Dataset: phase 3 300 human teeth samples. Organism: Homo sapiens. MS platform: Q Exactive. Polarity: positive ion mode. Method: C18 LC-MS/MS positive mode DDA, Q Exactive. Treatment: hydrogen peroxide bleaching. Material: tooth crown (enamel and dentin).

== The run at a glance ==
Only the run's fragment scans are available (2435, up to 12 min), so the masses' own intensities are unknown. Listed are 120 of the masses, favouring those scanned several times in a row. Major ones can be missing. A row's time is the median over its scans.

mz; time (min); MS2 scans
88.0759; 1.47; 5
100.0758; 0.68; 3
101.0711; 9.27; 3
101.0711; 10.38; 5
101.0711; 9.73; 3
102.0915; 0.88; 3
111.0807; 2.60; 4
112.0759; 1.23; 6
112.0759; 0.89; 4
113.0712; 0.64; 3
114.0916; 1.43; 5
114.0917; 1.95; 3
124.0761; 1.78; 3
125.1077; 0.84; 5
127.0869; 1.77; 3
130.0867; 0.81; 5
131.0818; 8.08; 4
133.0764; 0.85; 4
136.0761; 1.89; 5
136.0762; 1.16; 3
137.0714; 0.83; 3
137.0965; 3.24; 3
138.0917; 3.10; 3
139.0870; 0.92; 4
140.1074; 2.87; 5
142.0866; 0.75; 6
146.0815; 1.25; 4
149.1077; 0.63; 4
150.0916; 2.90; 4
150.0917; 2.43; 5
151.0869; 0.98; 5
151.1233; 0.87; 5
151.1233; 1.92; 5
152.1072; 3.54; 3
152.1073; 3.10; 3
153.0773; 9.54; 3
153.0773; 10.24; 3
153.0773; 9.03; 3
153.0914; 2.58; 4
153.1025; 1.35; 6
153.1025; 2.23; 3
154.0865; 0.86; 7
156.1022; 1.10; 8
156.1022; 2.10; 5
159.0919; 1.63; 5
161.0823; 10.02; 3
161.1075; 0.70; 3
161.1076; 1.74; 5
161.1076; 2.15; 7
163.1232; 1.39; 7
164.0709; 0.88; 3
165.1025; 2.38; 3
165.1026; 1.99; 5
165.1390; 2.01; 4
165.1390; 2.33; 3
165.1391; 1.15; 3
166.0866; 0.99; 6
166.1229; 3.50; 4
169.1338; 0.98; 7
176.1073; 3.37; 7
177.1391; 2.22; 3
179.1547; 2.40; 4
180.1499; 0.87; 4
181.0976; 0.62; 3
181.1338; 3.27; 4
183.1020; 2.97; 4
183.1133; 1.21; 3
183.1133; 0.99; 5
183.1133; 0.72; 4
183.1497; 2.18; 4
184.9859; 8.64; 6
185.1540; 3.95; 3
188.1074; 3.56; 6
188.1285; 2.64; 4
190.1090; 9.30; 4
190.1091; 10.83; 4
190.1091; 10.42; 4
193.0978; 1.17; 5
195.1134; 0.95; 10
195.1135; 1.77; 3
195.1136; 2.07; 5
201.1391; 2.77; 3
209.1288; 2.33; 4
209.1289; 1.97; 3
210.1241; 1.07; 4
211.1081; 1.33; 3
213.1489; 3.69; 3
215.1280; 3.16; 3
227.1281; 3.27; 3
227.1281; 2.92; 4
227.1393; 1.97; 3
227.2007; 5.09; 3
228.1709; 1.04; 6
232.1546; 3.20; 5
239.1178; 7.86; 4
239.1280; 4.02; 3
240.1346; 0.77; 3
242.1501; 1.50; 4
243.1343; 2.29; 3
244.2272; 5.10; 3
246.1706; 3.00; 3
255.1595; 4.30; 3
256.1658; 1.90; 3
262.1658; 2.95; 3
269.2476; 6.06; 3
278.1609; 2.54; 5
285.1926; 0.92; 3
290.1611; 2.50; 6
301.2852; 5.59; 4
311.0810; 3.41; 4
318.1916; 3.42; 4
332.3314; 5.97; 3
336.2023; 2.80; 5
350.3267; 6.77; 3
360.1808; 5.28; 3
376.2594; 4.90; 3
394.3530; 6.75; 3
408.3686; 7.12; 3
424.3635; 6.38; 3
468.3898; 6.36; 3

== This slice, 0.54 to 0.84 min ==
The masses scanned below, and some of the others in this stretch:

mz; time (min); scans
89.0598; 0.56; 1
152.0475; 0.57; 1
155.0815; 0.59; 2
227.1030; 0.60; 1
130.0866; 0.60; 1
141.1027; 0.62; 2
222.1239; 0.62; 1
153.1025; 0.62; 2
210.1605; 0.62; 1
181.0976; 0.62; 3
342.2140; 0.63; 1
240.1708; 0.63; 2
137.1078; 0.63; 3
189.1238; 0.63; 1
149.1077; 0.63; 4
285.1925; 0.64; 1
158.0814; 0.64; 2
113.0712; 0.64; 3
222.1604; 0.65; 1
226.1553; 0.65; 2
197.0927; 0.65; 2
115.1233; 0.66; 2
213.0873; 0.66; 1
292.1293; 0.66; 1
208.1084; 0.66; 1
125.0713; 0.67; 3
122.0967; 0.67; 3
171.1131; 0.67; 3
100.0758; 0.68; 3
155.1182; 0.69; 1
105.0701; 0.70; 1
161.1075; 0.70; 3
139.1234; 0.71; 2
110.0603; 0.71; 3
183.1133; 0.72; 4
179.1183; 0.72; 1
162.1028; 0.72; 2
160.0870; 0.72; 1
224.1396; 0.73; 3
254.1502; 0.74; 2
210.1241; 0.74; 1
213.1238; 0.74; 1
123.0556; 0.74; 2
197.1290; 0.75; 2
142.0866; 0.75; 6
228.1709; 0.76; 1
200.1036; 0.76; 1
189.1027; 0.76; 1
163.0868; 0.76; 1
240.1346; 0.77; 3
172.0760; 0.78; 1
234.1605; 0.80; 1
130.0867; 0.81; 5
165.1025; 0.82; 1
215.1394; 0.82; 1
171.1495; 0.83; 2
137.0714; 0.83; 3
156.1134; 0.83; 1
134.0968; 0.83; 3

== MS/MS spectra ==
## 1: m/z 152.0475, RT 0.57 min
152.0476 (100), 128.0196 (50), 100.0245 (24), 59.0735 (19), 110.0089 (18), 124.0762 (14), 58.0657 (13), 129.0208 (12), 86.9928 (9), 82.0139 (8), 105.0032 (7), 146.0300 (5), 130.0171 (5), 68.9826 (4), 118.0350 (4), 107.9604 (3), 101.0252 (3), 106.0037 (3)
Fragments with one fitting formula: 58.0657 C3H8N+. No formula scored well. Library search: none.

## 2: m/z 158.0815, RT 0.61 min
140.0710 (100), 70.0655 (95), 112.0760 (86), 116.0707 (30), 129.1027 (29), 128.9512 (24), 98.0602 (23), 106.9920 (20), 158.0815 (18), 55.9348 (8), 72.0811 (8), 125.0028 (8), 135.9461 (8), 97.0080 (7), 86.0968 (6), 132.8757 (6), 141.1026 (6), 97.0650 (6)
Tentatively N-acetylproline, CC(=O)N1CCCC1C(=O)O (C7H11NO3, [M+H]+). Confidence 0.68.
Peak formulas, by exact mass: 70.0655 = C4H8N+ loss of C3H4O3; 72.0811 = C4H10N+ loss of C3H2O3; 86.0968 = C5H12N+ loss of C2O3; 97.0650 = C6H9O+ loss of CH3NO2; 98.0602 = C5H8NO+ loss of C2H4O2; 112.0760 = C6H10NO+ loss of CH2O2; 116.0707 = C5H10NO2+ loss of C2H2O; 140.0710 = C7H10NO2+ loss of H2O; 158.0815 = precursor
Ranked candidates for C7H11NO3 [M+H]+: N-acetylproline, CC(=O)N1CCCC1C(=O)O: 68%; not listed: 32%

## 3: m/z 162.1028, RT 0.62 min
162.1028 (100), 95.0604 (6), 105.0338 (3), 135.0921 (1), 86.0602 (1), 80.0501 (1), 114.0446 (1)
Ion C9H12N3+, likely [M+H]+ of C9H11N3; structure open. Confidence 0.74.
Peak formulas, by exact mass: 80.0501 = C5H6N+ loss of C4H6N2; 95.0604 = C5H7N2+ loss of C4H5N; 135.0921 = C8H11N2+ loss of HCN; 162.1028 = precursor

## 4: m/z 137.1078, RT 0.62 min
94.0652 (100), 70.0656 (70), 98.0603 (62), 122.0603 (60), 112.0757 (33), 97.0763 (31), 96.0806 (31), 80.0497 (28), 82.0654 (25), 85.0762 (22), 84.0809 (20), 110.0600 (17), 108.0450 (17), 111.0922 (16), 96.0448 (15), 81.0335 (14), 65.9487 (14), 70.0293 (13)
Ion formula probably C8H13N2+. Confidence 0.80.
Peak formulas, by exact mass: 70.0656 = C4H8N+ loss of C4H5N; 80.0497 = C5H6N+ loss of C3H7N; 82.0654 = C5H8N+ loss of C3H5N; 84.0809 = C5H10N+ loss of C3H3N; 85.0762 = C4H9N2+ loss of C4H4; 94.0652 = C6H8N+ loss of C2H5N; 96.0806 = C6H10N+ loss of C2H3N; 97.0763 = C5H9N2+ loss of C3H4; 111.0922 = C6H11N2+ loss of C2H2

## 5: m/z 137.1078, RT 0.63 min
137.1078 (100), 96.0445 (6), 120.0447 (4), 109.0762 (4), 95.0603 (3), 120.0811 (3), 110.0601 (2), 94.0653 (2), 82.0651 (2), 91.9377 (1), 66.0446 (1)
Ion formula probably C8H13N2+.

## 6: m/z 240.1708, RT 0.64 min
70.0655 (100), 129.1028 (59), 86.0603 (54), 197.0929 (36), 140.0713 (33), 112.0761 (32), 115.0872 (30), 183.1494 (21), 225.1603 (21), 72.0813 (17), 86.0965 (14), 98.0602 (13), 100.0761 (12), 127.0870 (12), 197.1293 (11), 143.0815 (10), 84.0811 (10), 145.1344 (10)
Ion formula probably C12H22N3O2+. Confidence 0.51.
Peak formulas, by exact mass: 70.0655 = C4H8N+ loss of C8H14N2O2; 72.0813 = C4H10N+ loss of C8H12N2O2; 84.0811 = C5H10N+ loss of C7H12N2O2; 86.0603 = C4H8NO+ loss of C8H14N2O; 86.0965 = C5H12N+ loss of C7H10N2O2; 98.0602 = C5H8NO+ loss of C7H14N2O; 100.0761 = C5H10NO+ loss of C7H12N2O; 112.0761 = C6H10NO+ loss of C6H12N2O; 115.0872 = C5H11N2O+ loss of C7H11NO; 127.0870 = C6H11N2O+ loss of C6H11NO; 129.1028 = C6H13N2O+ loss of C6H9NO; 140.0713 = C7H10NO2+ loss of C5H12N2; 143.0815 = C6H11N2O2+ loss of C6H11N; 145.1344 = C7H17N2O+ loss of C5H5NO; 183.1494 = C10H19N2O+ loss of C2H3NO; 197.1293 = C10H17N2O2+ loss of C2H5N

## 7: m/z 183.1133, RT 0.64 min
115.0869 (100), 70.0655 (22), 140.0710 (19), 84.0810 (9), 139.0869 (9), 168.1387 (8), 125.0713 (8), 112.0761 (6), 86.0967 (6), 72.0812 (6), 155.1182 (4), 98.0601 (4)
Ion C9H15N2O2+, likely [M+H]+ of C9H14N2O2; structure open. Confidence 0.75.
Peak formulas, by exact mass: 70.0655 = C4H8N+ loss of C5H7NO2; 72.0812 = C4H10N+ loss of C5H5NO2; 84.0810 = C5H10N+ loss of C4H5NO2; 86.0967 = C5H12N+ loss of C4H3NO2; 98.0601 = C5H8NO+ loss of C4H7NO; 112.0761 = C6H10NO+ loss of C3H5NO; 115.0869 = C5H11N2O+ loss of C4H4O; 125.0713 = C6H9N2O+ loss of C3H6O; 139.0869 = C7H11N2O+ loss of C2H4O; 140.0710 = C7H10NO2+ loss of C2H5N; 155.1182 = C8H15N2O+ loss of CO

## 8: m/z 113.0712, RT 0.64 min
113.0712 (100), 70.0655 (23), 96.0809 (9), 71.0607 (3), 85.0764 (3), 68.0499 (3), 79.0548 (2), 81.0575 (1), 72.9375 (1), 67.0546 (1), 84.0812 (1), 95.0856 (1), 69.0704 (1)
Ion C5H9N2O+, likely [M+H]+ of C5H8N2O; structure open. Confidence 0.75.
Peak formulas, by exact mass: 68.0499 = C4H6N+ loss of CH3NO; 70.0655 = C4H8N+ loss of HNCO; 71.0607 = C3H7N2+ loss of C2H2O; 85.0764 = C4H9N2+ loss of CO; 113.0712 = precursor

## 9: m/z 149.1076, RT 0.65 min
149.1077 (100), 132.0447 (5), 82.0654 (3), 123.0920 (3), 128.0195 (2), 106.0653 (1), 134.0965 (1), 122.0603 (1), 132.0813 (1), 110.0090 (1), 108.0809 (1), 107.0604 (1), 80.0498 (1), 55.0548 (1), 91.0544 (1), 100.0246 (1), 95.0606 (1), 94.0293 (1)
Composition C9H13N2+; not identified further. Confidence 0.95.
Peak formulas, by exact mass: 55.0548 = C4H7+ loss of C5H6N2; 80.0498 = C5H6N+ loss of C4H7N; 82.0654 = C5H8N+ loss of C4H5N; 91.0544 = C7H7+ loss of C2H6N2; 95.0606 = C5H7N2+ loss of C4H6; 106.0653 = C7H8N+ loss of C2H5N; 107.0604 = C6H7N2+ loss of C3H6; 108.0809 = C7H10N+ loss of C2H3N; 123.0920 = C7H11N2+ loss of C2H2; 132.0813 = C9H10N+ loss of NH3; 149.1077 = precursor

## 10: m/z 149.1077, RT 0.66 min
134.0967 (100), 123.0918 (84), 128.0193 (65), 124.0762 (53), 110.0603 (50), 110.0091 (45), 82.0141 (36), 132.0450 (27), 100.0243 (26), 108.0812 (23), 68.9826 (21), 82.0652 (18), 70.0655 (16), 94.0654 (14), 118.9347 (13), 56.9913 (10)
Composition C9H13N2+; not identified further. Much of the strong signal is not assigned to this ion.

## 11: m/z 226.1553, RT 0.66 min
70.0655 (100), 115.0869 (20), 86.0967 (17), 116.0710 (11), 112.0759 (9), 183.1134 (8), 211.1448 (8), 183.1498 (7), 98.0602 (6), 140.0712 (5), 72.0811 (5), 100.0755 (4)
Ion formula probably C11H20N3O2+. Confidence 0.61.
Peak formulas, by exact mass: 70.0655 = C4H8N+ loss of C7H12N2O2; 72.0811 = C4H10N+ loss of C7H10N2O2; 86.0967 = C5H12N+ loss of C6H8N2O2; 98.0602 = C5H8NO+ loss of C6H12N2O; 100.0755 = C5H10NO+ loss of C6H10N2O; 112.0759 = C6H10NO+ loss of C5H10N2O; 115.0869 = C5H11N2O+ loss of C6H9NO; 116.0710 = C5H10NO2+ loss of C6H10N2; 140.0712 = C7H10NO2+ loss of C4H10N2; 183.1134 = C9H15N2O2+ loss of C2H5N; 183.1498 = C10H19N2O+ loss of HNCO

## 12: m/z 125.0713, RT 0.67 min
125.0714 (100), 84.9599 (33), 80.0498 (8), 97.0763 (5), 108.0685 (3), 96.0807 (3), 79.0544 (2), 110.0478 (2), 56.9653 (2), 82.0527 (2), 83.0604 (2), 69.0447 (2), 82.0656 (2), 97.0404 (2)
Ion formula probably C6H9N2O+.

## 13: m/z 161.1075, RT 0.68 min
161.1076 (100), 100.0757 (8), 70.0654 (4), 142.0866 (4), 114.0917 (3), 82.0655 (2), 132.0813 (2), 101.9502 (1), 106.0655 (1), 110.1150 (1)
Ion formula probably C10H13N2+. A better scan would help confirm this.

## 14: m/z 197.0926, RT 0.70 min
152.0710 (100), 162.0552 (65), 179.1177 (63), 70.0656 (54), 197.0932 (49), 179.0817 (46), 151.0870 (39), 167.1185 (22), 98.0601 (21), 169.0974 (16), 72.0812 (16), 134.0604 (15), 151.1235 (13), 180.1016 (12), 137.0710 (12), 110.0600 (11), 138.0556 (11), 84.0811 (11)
Composition C9H13N2O3+; not identified further. Confidence 0.91.
Peak formulas, by exact mass: 70.0656 = C4H8N+ loss of C5H5NO3; 72.0812 = C4H10N+ loss of C5H3NO3; 84.0811 = C5H10N+ loss of C4H3NO3; 98.0601 = C5H8NO+ loss of C4H5NO2; 110.0600 = C6H8NO+ loss of C3H5NO2; 134.0604 = C8H8NO+ loss of CH5NO2; 137.0710 = C7H9N2O+ loss of C2H4O2; 138.0556 = C7H8NO2+ loss of C2H5NO; 151.0870 = C8H11N2O+ loss of CH2O2; 152.0710 = C8H10NO2+ loss of CH3NO; 162.0552 = C9H8NO2+ loss of H2O + NH3; 169.0974 = C8H13N2O2+ loss of CO; 179.0817 = C9H11N2O2+ loss of H2O; 197.0932 = precursor

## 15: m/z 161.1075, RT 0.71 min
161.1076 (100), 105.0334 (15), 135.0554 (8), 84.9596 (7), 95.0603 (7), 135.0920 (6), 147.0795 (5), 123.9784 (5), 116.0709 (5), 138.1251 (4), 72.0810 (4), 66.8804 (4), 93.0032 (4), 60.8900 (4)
Composition C10H13N2+; not identified further. A better scan would help confirm this.

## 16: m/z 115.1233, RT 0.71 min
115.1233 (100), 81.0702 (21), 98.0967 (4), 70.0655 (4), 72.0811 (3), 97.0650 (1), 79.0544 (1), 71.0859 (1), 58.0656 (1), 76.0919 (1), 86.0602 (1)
Ion C6H15N2+, likely [M+H]+ of C6H14N2; structure open.

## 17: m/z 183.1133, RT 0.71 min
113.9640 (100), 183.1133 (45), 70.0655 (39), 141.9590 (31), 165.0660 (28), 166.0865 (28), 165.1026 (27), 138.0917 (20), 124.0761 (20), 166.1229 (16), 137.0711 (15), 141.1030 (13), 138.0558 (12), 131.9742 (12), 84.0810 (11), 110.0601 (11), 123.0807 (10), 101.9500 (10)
Ion formula probably C9H15N2O2+. A better scan would help confirm this. Confidence 0.84.
Peak formulas, by exact mass: 70.0655 = C4H8N+ loss of C5H7NO2; 84.0810 = C5H10N+ loss of C4H5NO2; 110.0601 = C6H8NO+ loss of C3H7NO; 123.0807 = C8H11O+ loss of CH4N2O; 124.0761 = C7H10NO+ loss of C2H5NO; 137.0711 = C7H9N2O+ loss of C2H6O; 138.0558 = C7H8NO2+ loss of C2H7N; 138.0917 = C8H12NO+ loss of CH3NO; 141.1030 = C7H13N2O+ loss of C2H2O; 165.1026 = C9H13N2O+ loss of H2O; 166.0865 = C9H12NO2+ loss of NH3; 183.1133 = precursor

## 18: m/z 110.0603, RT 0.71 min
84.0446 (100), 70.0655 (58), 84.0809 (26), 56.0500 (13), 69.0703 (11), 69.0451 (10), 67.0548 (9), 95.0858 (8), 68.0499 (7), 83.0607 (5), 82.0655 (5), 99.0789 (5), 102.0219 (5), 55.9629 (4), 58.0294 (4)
Composition C6H8NO+; not identified further. Confidence 1.00.
Peak formulas, by exact mass: 56.0500 = C3H6N+ loss of C3H2O; 58.0294 = C2H4NO+ loss of C4H4; 67.0548 = C5H7+ loss of HNCO; 68.0499 = C4H6N+ loss of C2H2O; 82.0655 = C5H8N+ loss of CO; 84.0446 = C4H6NO+ loss of C2H2

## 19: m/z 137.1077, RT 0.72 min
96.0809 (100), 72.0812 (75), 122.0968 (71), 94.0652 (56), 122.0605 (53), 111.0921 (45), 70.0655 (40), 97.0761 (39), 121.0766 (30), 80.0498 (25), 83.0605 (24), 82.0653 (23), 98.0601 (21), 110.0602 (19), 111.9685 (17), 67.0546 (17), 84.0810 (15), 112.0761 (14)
Composition C8H13N2+; not identified further. Confidence 0.91.
Peak formulas, by exact mass: 67.0546 = C5H7+ loss of C3H6N2; 70.0655 = C4H8N+ loss of C4H5N; 72.0812 = C4H10N+ loss of C4H3N; 80.0498 = C5H6N+ loss of C3H7N; 82.0653 = C5H8N+ loss of C3H5N; 83.0605 = C4H7N2+ loss of C4H6; 84.0810 = C5H10N+ loss of C3H3N; 94.0652 = C6H8N+ loss of C2H5N; 96.0809 = C6H10N+ loss of C2H3N; 97.0761 = C5H9N2+ loss of C3H4; 111.0921 = C6H11N2+ loss of C2H2; 121.0766 = C7H9N2+ loss of CH4

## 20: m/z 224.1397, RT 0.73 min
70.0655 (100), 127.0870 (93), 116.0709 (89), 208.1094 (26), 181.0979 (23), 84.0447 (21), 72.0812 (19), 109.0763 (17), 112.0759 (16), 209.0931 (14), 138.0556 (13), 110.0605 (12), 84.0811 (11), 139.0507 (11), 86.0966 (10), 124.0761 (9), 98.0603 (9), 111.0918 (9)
Composition C11H18N3O2+; not identified further. Confidence 0.91.
Peak formulas, by exact mass: 70.0655 = C4H8N+ loss of C7H10N2O2; 72.0812 = C4H10N+ loss of C7H8N2O2; 84.0447 = C4H6NO+ loss of C7H12N2O; 84.0811 = C5H10N+ loss of C6H8N2O2; 86.0966 = C5H12N+ loss of C6H6N2O2; 98.0603 = C5H8NO+ loss of C6H10N2O; 109.0763 = C6H9N2+ loss of C5H9NO2; 110.0605 = C6H8NO+ loss of C5H10N2O; 111.0918 = C6H11N2+ loss of C5H7NO2; 112.0759 = C6H10NO+ loss of C5H8N2O; 116.0709 = C5H10NO2+ loss of C6H8N2; 124.0761 = C7H10NO+ loss of C4H8N2O; 127.0870 = C6H11N2O+ loss of C5H7NO; 138.0556 = C7H8NO2+ loss of C4H10N2; 139.0507 = C6H7N2O2+ loss of C5H11N; 181.0979 = C9H13N2O2+ loss of C2H5N; 208.1094 = C10H14N3O2+ loss of CH4

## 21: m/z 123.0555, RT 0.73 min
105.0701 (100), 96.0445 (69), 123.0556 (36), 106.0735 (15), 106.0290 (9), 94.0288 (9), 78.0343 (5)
Ion C6H7N2O+, likely [M+H]+ of C6H6N2O; structure open.

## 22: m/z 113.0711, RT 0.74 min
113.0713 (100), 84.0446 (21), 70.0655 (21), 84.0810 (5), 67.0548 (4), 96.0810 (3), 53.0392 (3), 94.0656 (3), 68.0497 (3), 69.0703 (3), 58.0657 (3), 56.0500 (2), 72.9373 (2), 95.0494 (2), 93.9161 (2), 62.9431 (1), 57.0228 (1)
Ion C5H9N2O+, likely [M+H]+ of C5H8N2O; structure open. Confidence 0.90.
Peak formulas, by exact mass: 53.0392 = C4H5+ loss of CH4N2O; 56.0500 = C3H6N+ loss of C2H3NO; 58.0657 = C3H8N+ loss of C2HNO; 68.0497 = C4H6N+ loss of CH3NO; 70.0655 = C4H8N+ loss of HNCO; 84.0446 = C4H6NO+ loss of CH3N; 113.0713 = precursor
Ranked candidates for C5H8N2O [M+H]+: 4-methyl-5,6-dihydro-1H-pyrimidin-2-one, CC1=NC(=O)NCC1: 23%; not listed: 77%

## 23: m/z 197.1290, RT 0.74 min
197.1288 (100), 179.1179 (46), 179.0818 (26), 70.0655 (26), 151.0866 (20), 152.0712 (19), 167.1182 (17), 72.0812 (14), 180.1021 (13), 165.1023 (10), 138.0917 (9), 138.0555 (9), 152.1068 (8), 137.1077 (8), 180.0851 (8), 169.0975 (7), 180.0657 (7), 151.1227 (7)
Ion C10H17N2O2+, likely [M+H]+ of C10H16N2O2; structure open. Confidence 0.82.
Peak formulas, by exact mass: 70.0655 = C4H8N+ loss of C6H9NO2; 72.0812 = C4H10N+ loss of C6H7NO2; 137.1077 = C8H13N2+ loss of C2H4O2; 138.0555 = C7H8NO2+ loss of C3H9N; 138.0917 = C8H12NO+ loss of C2H5NO; 151.0866 = C8H11N2O+ loss of C2H6O; 151.1227 = C9H15N2+ loss of CH2O2; 152.0712 = C8H10NO2+ loss of C2H7N; 152.1068 = C9H14NO+ loss of CH3NO; 165.1023 = C9H13N2O+ loss of CH4O; 167.1182 = C9H15N2O+ loss of CH2O; 169.0975 = C8H13N2O2+ loss of C2H4; 179.1179 = C10H15N2O+ loss of H2O; 180.1021 = C10H14NO2+ loss of NH3; 197.1288 = precursor

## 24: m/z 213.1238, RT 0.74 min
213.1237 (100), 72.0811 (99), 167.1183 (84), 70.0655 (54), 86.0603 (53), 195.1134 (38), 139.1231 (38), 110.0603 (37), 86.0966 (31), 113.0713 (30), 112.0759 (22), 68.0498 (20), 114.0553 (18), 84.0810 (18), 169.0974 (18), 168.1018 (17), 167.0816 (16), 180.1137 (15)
Ion C10H17N2O3+, likely [M+H]+ of C10H16N2O3; structure open. Confidence 0.95. Class: Carboxylic acids and derivatives.
Peak formulas, by exact mass: 68.0498 = C4H6N+ loss of C6H11NO3; 70.0655 = C4H8N+ loss of C6H9NO3; 72.0811 = C4H10N+ loss of C6H7NO3; 84.0810 = C5H10N+ loss of C5H7NO3; 86.0603 = C4H8NO+ loss of C6H9NO2; 86.0966 = C5H12N+ loss of C5H5NO3; 110.0603 = C6H8NO+ loss of C4H9NO2; 112.0759 = C6H10NO+ loss of C4H7NO2; 113.0713 = C5H9N2O+ loss of C5H8O2; 114.0553 = C5H8NO2+ loss of C5H9NO; 139.1231 = C8H15N2+ loss of C2H2O3; 167.0816 = C8H11N2O2+ loss of C2H6O; 167.1183 = C9H15N2O+ loss of CH2O2; 168.1018 = C9H14NO2+ loss of CH3NO; 169.0974 = C8H13N2O2+ loss of C2H4O; 195.1134 = C10H15N2O2+ loss of H2O; 213.1237 = precursor

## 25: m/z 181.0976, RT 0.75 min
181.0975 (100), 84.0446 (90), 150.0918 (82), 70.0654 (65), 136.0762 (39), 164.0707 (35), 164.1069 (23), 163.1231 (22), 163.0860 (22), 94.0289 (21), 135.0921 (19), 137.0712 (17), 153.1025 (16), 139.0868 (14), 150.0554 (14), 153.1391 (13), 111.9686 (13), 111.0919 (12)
Composition C9H13N2O2+; not identified further. Confidence 0.98.
Peak formulas, by exact mass: 70.0654 = C4H8N+ loss of C5H5NO2; 84.0446 = C4H6NO+ loss of C5H7NO; 94.0289 = C5H4NO+ loss of C4H9NO; 111.0919 = C6H11N2+ loss of C3H2O2; 135.0921 = C8H11N2+ loss of CH2O2; 136.0762 = C8H10NO+ loss of CH3NO; 137.0712 = C7H9N2O+ loss of C2H4O; 139.0868 = C7H11N2O+ loss of C2H2O; 150.0554 = C8H8NO2+ loss of CH5N; 153.1025 = C8H13N2O+ loss of CO; 163.0860 = C9H11N2O+ loss of H2O; 164.0707 = C9H10NO2+ loss of NH3; 181.0975 = precursor

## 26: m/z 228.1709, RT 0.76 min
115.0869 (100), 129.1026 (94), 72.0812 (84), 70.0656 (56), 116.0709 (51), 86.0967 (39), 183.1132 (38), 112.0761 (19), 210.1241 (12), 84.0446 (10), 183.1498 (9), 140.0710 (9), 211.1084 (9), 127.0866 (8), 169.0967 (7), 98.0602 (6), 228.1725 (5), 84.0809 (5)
Ion formula probably C11H22N3O2+. Confidence 0.87. Class: Carboxylic acids and derivatives.
Peak formulas, by exact mass: 70.0656 = C4H8N+ loss of C7H14N2O2; 72.0812 = C4H10N+ loss of C7H12N2O2; 84.0446 = C4H6NO+ loss of C7H16N2O; 84.0809 = C5H10N+ loss of C6H12N2O2; 86.0967 = C5H12N+ loss of C6H10N2O2; 98.0602 = C5H8NO+ loss of C6H14N2O; 112.0761 = C6H10NO+ loss of C5H12N2O; 115.0869 = C5H11N2O+ loss of C6H11NO; 116.0709 = C5H10NO2+ loss of C6H12N2; 127.0866 = C6H11N2O+ loss of C5H11NO; 129.1026 = C6H13N2O+ loss of C5H9NO; 140.0710 = C7H10NO2+ loss of C4H12N2; 169.0967 = C8H13N2O2+ loss of C3H9N; 183.1132 = C9H15N2O2+ loss of C2H7N; 183.1498 = C10H19N2O+ loss of CH3NO; 228.1725 = precursor

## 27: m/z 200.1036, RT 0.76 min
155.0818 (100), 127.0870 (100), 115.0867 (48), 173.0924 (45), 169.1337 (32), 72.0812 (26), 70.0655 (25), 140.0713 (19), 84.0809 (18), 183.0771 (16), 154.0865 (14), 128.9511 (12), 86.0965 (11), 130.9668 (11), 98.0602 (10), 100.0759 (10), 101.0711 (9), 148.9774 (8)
Ion C8H14N3O3+, likely [M+H]+ of C8H13N3O3; structure open. Confidence 0.81.
Peak formulas, by exact mass: 70.0655 = C4H8N+ loss of C4H6N2O3; 72.0812 = C4H10N+ loss of C4H4N2O3; 84.0809 = C5H10N+ loss of C3H4N2O3; 86.0965 = C5H12N+ loss of C3H2N2O3; 98.0602 = C5H8NO+ loss of C3H6N2O2; 100.0759 = C5H10NO+ loss of C3H4N2O2; 101.0711 = C4H9N2O+ loss of C4H5NO2; 115.0867 = C5H11N2O+ loss of C3H3NO2; 127.0870 = C6H11N2O+ loss of C2H3NO2; 140.0713 = C7H10NO2+ loss of CH4N2O; 155.0818 = C7H11N2O2+ loss of CH3NO; 173.0924 = C7H13N2O3+ loss of HCN; 183.0771 = C8H11N2O3+ loss of NH3

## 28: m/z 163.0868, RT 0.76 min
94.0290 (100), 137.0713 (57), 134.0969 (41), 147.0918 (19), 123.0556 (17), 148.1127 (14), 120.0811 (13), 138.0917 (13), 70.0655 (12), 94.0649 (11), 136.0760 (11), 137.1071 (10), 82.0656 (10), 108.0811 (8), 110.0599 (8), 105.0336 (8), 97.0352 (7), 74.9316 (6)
Composition C9H11N2O+; not identified further. Confidence 0.97.
Peak formulas, by exact mass: 70.0655 = C4H8N+ loss of C5H3NO; 82.0656 = C5H8N+ loss of C4H3NO; 94.0290 = C5H4NO+ loss of C4H7N; 94.0649 = C6H8N+ loss of C3H3NO; 105.0336 = C7H5O+ loss of C2H6N2; 108.0811 = C7H10N+ loss of C2HNO; 110.0599 = C6H8NO+ loss of C3H3N; 120.0811 = C8H10N+ loss of HNCO; 123.0556 = C6H7N2O+ loss of C3H4; 136.0760 = C8H10NO+ loss of HCN; 137.0713 = C7H9N2O+ loss of C2H2

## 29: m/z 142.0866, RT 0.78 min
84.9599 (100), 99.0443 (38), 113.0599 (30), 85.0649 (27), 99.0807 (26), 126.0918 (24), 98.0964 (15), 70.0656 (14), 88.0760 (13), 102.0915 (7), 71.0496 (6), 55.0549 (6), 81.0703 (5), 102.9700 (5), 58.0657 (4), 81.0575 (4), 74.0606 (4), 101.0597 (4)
Ion formula probably C7H12NO2+. A better scan would help confirm this. Confidence 0.89.
Peak formulas, by exact mass: 55.0549 = C4H7+ loss of C3H5NO2; 58.0657 = C3H8N+ loss of C4H4O2; 70.0656 = C4H8N+ loss of C3H4O2; 71.0496 = C4H7O+ loss of C3H5NO; 74.0606 = C3H8NO+ loss of C4H4O; 81.0703 = C6H9+ loss of CH3NO2; 85.0649 = C5H9O+ loss of C2H3NO; 88.0760 = C4H10NO+ loss of C3H2O; 98.0964 = C6H12N+ loss of CO2; 99.0443 = C5H7O2+ loss of C2H5N; 99.0807 = C6H11O+ loss of HNCO; 101.0597 = C5H9O2+ loss of C2H3N; 113.0599 = C6H9O2+ loss of CH3N

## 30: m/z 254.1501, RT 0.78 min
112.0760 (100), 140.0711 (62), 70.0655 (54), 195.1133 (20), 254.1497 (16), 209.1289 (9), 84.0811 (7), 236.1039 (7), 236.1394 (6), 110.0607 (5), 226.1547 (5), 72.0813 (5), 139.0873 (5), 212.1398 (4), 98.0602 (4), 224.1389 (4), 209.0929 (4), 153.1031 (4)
Ion C12H20N3O3+, likely [M+H]+ of C12H19N3O3; structure open. Confidence 0.90. Class: Carboxylic acids and derivatives.
Peak formulas, by exact mass: 70.0655 = C4H8N+ loss of C8H12N2O3; 72.0813 = C4H10N+ loss of C8H10N2O3; 84.0811 = C5H10N+ loss of C7H10N2O3; 98.0602 = C5H8NO+ loss of C7H12N2O2; 110.0607 = C6H8NO+ loss of C6H12N2O2; 112.0760 = C6H10NO+ loss of C6H10N2O2; 139.0873 = C7H11N2O+ loss of C5H9NO2; 140.0711 = C7H10NO2+ loss of C5H10N2O; 153.1031 = C8H13N2O+ loss of C4H7NO2; 195.1133 = C10H15N2O2+ loss of C2H5NO; 209.0929 = C10H13N2O3+ loss of C2H7N; 209.1289 = C11H17N2O2+ loss of CH3NO; 212.1398 = C10H18N3O2+ loss of C2H2O; 226.1547 = C11H20N3O2+ loss of CO; 236.1394 = C12H18N3O2+ loss of H2O; 254.1497 = precursor
Ranked candidates for C12H19N3O3 [M+H]+: CC(=O)N1CCCC1C(=O)N1CCCC1C(N)=O: 49%; CC=C(NC(=O)C1CCCN1C(C)=O)C(=O)NC: 3%; not listed: 48%

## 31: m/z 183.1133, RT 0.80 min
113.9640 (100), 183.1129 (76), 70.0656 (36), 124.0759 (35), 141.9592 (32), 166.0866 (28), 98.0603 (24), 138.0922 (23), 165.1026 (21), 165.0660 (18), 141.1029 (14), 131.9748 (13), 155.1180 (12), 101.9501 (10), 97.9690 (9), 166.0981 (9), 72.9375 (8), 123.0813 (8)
Ion formula probably C9H15N2O2+. A better scan would help confirm this. Confidence 0.80.
Peak formulas, by exact mass: 70.0656 = C4H8N+ loss of C5H7NO2; 98.0603 = C5H8NO+ loss of C4H7NO; 123.0813 = C8H11O+ loss of CH4N2O; 124.0759 = C7H10NO+ loss of C2H5NO; 138.0922 = C8H12NO+ loss of CH3NO; 141.1029 = C7H13N2O+ loss of C2H2O; 155.1180 = C8H15N2O+ loss of CO; 165.1026 = C9H13N2O+ loss of H2O; 166.0866 = C9H12NO2+ loss of NH3; 183.1129 = precursor

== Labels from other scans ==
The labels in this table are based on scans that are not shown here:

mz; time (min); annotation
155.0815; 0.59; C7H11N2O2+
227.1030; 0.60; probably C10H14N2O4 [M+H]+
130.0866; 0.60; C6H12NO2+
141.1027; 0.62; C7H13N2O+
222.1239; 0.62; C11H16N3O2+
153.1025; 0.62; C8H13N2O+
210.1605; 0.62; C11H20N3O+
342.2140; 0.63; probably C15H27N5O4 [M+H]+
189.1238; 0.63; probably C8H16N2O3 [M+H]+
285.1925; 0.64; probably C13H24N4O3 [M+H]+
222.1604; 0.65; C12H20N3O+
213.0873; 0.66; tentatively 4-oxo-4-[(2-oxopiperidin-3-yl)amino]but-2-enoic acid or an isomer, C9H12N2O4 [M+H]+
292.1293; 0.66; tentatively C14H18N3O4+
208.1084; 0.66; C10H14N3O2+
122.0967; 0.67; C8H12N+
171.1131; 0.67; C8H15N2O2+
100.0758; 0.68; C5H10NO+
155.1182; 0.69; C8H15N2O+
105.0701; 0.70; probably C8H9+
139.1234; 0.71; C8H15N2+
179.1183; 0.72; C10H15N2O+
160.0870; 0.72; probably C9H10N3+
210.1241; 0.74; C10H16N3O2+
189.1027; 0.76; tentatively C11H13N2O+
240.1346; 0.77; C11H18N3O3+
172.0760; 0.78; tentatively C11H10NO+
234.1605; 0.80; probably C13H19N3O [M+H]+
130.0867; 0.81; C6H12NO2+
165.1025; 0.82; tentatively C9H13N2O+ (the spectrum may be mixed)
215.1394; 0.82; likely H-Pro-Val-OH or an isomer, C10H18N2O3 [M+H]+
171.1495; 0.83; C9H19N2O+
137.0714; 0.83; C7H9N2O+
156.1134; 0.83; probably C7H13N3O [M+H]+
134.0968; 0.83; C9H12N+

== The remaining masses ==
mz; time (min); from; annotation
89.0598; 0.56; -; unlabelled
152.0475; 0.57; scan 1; unlabelled
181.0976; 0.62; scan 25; C9H13N2O2+
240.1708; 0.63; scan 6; tentatively C12H22N3O2+
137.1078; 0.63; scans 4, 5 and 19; tentatively C8H13N2+
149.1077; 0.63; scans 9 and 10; C9H13N2+
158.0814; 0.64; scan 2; tentatively N-acetylproline, C7H11NO3 [M+H]+
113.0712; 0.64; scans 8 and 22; probably C5H8N2O [M+H]+
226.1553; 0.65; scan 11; tentatively C11H20N3O2+
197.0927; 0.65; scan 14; C9H13N2O3+
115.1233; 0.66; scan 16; probably C6H14N2 [M+H]+
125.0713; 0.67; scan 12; tentatively C6H9N2O+
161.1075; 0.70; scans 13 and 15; tentatively C10H13N2+
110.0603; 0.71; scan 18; C6H8NO+
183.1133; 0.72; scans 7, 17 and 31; probably C9H14N2O2 [M+H]+
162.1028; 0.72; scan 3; probably C9H11N3 [M+H]+
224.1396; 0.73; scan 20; C11H18N3O2+
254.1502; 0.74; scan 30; probably C12H19N3O3 [M+H]+
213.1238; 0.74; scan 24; probably C10H16N2O3 [M+H]+
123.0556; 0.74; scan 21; probably C6H6N2O [M+H]+
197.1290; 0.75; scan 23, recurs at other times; probably C10H16N2O2 [M+H]+ (perhaps background, or a peak's tail)
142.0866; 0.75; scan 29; tentatively C7H12NO2+
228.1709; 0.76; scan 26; tentatively C11H22N3O2+
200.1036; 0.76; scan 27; probably C8H13N3O3 [M+H]+
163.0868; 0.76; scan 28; C9H11N2O+